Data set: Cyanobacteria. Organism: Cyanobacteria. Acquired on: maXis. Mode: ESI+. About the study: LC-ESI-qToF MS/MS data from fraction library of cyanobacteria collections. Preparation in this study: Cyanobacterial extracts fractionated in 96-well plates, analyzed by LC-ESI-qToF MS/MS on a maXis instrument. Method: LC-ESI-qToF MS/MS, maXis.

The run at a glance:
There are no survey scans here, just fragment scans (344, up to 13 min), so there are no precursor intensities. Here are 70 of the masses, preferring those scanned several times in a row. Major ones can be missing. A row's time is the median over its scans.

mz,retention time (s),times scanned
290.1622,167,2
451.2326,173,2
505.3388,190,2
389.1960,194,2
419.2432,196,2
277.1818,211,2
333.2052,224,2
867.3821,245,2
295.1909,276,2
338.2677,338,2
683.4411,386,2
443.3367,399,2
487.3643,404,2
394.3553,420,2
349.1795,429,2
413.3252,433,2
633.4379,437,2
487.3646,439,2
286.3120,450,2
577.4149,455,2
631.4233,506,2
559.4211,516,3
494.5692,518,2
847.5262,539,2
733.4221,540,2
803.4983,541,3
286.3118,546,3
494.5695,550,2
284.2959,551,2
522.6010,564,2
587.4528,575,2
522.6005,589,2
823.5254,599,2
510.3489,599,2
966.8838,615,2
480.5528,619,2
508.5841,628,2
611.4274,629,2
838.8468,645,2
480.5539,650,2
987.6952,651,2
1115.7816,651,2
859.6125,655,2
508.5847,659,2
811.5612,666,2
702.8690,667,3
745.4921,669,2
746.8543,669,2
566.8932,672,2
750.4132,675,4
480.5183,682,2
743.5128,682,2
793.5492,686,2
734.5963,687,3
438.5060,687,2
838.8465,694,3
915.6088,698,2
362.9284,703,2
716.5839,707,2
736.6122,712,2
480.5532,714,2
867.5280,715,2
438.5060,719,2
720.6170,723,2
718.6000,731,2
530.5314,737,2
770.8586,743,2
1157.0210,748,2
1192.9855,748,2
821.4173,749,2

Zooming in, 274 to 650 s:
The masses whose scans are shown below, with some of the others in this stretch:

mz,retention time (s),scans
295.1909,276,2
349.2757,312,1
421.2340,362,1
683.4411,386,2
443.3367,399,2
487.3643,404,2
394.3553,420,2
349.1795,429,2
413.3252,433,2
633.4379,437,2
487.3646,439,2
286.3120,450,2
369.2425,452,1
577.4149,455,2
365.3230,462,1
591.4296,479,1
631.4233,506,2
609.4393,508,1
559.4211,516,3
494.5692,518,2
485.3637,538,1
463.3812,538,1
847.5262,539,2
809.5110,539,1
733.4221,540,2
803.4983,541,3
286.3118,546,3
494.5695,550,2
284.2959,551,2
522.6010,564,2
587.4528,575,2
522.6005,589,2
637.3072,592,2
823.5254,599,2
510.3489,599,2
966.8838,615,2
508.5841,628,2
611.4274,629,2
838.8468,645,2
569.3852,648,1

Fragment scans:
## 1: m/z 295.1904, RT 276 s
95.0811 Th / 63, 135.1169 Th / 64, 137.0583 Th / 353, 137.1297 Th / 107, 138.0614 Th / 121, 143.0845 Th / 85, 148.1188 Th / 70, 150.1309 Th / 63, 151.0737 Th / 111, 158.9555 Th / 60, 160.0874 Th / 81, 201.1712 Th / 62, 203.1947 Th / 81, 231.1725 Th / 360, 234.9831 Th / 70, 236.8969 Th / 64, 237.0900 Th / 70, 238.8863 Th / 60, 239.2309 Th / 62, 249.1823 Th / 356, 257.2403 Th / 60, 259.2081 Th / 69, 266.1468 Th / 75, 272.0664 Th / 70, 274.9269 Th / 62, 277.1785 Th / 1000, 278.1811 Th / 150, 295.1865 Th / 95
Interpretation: Tentative composition C17H27O4+.
Annotated peaks: 277.1785 C17H25O3+ (H2O lost) | 249.1823 C16H25O2+ (CH2O2 lost) | 231.1725 C16H23O+ (CH2O2 + H2O lost) | 151.0737 C9H11O2+ | 143.0845 C11H11+ | 137.0583 C8H9O2+ | 135.1169 C10H15+

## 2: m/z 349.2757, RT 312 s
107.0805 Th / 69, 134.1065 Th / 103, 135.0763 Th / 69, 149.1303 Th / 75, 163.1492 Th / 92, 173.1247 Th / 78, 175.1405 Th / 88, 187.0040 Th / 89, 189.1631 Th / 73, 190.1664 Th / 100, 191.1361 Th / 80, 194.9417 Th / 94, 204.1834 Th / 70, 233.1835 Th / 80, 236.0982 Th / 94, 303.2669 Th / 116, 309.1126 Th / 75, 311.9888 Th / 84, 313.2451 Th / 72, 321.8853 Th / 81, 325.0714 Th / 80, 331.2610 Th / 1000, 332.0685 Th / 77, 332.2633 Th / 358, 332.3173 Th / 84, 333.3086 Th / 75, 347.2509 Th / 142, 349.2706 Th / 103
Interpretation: Tentative composition C22H37O3+.
Annotated peaks: 349.2706 precursor | 331.2610 C22H35O2+ (H2O lost) | 303.2669 C21H35O+ (CH2O2 lost) | 189.1631 C14H21+ | 163.1492 C12H19+

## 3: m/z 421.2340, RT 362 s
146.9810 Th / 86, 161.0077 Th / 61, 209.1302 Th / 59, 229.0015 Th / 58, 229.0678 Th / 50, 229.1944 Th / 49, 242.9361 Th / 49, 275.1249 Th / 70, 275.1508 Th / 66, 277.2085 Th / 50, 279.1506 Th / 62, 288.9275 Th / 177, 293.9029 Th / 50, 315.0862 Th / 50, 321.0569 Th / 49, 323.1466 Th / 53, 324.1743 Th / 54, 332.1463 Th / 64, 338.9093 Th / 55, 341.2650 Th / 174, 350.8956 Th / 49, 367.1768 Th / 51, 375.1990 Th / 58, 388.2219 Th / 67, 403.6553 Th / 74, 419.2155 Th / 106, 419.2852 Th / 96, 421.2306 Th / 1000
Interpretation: Tentative composition C18H39NaO7P+. A better scan would help confirm this.

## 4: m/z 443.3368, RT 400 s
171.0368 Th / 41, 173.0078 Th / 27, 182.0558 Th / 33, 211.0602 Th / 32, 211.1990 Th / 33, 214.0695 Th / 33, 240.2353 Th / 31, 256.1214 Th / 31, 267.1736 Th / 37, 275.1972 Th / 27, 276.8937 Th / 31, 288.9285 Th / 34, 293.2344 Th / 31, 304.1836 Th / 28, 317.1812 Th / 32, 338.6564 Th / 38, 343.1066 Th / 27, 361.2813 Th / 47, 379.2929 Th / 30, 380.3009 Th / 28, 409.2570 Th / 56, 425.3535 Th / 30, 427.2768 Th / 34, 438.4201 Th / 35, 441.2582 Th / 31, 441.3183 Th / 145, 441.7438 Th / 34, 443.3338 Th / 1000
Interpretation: Tentative composition C23H48NaO6+. This ion alone may not settle the call.

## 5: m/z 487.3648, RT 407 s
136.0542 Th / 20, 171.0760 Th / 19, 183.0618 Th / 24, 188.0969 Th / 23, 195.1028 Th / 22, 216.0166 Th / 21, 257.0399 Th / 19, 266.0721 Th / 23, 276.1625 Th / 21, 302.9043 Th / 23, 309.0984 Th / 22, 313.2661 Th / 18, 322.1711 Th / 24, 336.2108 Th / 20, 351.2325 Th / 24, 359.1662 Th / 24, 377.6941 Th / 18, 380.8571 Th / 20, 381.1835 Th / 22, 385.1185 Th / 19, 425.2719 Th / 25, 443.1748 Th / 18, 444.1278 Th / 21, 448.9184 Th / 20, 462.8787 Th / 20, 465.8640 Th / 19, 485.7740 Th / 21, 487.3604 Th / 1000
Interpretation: Tentative composition C25H52NaO7+. This ion alone may not settle the call.

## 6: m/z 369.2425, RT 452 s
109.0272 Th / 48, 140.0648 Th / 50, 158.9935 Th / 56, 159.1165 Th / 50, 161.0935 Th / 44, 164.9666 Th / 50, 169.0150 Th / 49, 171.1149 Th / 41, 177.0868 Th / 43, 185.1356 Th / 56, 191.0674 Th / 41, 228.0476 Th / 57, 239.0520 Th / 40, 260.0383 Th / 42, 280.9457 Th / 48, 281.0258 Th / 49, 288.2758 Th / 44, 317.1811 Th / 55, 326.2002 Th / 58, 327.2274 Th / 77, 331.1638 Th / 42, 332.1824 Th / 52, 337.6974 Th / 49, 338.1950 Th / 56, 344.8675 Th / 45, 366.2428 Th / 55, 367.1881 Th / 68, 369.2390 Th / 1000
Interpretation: Tentative composition C22H34NaO3+. A better scan would help confirm this.

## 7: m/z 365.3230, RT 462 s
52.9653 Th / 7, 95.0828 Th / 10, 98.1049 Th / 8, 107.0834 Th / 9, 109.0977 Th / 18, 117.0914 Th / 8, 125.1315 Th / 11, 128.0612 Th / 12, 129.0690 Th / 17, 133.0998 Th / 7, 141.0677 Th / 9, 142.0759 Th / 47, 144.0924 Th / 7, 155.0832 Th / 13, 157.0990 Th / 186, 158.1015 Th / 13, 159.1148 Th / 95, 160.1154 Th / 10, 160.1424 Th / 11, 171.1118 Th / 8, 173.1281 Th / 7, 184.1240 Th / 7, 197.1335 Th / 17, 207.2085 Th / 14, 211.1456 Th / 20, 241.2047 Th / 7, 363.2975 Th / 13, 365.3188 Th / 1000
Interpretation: Tentative composition C27H41+.

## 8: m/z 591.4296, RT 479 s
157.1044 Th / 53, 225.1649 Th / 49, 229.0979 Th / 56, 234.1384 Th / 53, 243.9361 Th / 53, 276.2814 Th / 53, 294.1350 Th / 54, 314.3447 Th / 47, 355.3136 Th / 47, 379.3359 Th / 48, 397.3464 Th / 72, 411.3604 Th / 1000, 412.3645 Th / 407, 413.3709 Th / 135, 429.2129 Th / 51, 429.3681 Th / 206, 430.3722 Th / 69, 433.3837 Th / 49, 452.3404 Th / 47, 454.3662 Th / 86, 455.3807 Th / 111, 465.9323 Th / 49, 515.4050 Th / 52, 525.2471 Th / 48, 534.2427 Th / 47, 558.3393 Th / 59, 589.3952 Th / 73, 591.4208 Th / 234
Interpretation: Likely formula C35H58O7 ([M+H]+, ion C35H59O7+). A better scan would help confirm this.
Chance of each structure for C35H58O7 [M+H]+: CCC(CCC(C)C1CCC2C3C(=O)C=C4CC(OC5OC(CO)C(O)C(O)C5O)CCC4(C)C3CCC12C)C(C)C 0.33 | other 0.67
Annotated peaks: 591.4208 precursor | 515.4050 C33H55O4+ (C2H4O3 lost) | 429.3681 C29H49O2+ | 411.3604 C29H47O+ | 397.3464 C28H45O+ | 379.3359 C28H43+ | 225.1649 C17H21+

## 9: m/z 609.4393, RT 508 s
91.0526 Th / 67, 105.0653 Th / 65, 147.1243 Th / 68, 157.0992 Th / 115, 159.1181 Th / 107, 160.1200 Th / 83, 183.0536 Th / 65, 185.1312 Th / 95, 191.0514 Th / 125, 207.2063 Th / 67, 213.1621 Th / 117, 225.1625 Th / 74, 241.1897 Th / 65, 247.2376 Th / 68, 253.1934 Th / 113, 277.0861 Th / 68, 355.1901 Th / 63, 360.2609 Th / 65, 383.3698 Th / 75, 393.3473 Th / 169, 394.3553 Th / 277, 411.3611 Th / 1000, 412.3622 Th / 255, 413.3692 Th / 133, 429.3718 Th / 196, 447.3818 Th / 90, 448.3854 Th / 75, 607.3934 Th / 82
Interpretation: Tentative composition C35H61O8+.
Annotated peaks: 447.3818 C29H51O3+ | 429.3718 C29H49O2+ | 411.3611 C29H47O+ | 383.3698 C28H47+ | 253.1934 C19H25+ | 225.1625 C17H21+ | 213.1621 C16H21+ | 185.1312 C14H17+ | 159.1181 C12H15+ | 157.0992 C12H13+ | 91.0526 C7H7+

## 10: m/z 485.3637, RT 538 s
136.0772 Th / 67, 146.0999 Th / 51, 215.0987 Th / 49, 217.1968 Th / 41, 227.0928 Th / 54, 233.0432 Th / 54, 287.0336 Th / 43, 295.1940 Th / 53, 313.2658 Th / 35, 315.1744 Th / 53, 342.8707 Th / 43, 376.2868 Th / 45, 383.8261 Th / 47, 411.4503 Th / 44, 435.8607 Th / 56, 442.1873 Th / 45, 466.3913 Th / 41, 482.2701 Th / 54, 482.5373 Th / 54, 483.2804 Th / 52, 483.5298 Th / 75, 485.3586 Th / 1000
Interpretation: Tentative composition C29H50NaO4+. This ion alone may not settle the call.

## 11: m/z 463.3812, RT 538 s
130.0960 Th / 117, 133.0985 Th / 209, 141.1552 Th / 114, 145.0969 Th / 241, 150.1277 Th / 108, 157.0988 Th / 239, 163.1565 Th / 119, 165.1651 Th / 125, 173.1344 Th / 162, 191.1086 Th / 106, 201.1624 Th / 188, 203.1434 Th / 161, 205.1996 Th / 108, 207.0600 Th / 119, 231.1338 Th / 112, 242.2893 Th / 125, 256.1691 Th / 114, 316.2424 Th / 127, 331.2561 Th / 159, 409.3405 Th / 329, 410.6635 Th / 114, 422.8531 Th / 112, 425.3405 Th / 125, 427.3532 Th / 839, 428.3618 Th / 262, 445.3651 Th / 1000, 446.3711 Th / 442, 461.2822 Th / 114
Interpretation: Tentative composition C29H51O4+.
Annotated peaks: 445.3651 C29H49O3+ (H2O lost) | 427.3532 C29H47O2+ (2 H2O lost) | 203.1434 C14H19O+ | 201.1624 C15H21+ | 191.1086 C12H15O2+ | 173.1344 C13H17+ | 165.1651 C12H21+

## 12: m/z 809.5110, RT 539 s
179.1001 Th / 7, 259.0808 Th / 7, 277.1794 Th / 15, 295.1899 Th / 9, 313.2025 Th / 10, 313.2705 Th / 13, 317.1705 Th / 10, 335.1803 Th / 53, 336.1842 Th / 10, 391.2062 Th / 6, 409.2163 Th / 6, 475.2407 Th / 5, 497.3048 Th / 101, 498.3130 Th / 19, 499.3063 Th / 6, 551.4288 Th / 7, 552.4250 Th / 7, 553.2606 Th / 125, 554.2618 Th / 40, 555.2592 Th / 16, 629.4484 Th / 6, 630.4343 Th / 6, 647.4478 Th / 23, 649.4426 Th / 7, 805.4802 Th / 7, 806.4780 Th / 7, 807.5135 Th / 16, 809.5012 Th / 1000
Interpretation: Tentative composition C46H75NaO8P+. This ion alone may not settle the call.

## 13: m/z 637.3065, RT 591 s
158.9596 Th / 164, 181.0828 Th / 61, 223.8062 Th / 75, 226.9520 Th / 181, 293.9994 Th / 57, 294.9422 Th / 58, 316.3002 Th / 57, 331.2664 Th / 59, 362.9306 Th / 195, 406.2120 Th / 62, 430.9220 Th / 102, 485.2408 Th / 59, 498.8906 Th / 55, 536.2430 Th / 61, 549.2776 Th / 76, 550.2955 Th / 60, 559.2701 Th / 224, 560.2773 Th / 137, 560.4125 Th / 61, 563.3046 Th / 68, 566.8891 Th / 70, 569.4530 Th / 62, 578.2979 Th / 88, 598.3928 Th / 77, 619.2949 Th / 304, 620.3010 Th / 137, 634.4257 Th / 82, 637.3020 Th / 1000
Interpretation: The ion is C37H41N4O6+. A better scan would help confirm this.

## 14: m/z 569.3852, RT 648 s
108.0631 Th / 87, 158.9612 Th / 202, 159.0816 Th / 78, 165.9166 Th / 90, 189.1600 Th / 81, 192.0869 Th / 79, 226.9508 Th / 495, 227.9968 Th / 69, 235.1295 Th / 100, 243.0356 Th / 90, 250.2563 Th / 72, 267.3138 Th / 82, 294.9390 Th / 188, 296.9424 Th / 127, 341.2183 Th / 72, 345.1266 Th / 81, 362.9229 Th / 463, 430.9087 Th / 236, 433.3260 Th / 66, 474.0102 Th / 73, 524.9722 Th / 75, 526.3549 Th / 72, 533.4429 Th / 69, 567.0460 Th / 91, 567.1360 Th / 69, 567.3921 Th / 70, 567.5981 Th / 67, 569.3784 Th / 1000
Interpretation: Tentative composition C33H54NaO6+. This ion alone may not settle the call. Some main peaks are unassigned, so the spectrum may be mixed.

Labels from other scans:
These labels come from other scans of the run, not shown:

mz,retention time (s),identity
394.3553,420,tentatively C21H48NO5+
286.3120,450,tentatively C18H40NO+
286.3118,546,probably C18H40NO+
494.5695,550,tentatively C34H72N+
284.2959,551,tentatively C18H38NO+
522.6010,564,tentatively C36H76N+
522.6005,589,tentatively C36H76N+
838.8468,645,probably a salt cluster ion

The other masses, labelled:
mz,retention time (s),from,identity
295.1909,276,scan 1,tentatively C17H27O4+
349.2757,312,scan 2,tentatively C22H37O3+
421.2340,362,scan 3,tentatively C18H39NaO7P+
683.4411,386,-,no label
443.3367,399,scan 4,tentatively C23H48NaO6+
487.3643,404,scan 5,tentatively C25H52NaO7+
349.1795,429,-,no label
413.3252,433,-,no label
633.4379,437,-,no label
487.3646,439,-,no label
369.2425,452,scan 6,tentatively C22H34NaO3+
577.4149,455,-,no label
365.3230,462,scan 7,tentatively C27H41+
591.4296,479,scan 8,probably C35H58O7 [M+H]+
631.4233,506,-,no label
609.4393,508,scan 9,tentatively C35H61O8+
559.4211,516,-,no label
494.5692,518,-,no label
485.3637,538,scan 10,tentatively C29H50NaO4+
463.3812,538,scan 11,tentatively C29H51O4+
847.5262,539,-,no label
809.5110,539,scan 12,tentatively C46H75NaO8P+
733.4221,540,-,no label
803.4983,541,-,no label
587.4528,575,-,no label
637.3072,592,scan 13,probably C37H41N4O6+
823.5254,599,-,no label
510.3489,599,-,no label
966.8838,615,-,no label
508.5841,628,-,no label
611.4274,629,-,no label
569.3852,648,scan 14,tentatively C33H54NaO6+ (the spectrum may be mixed)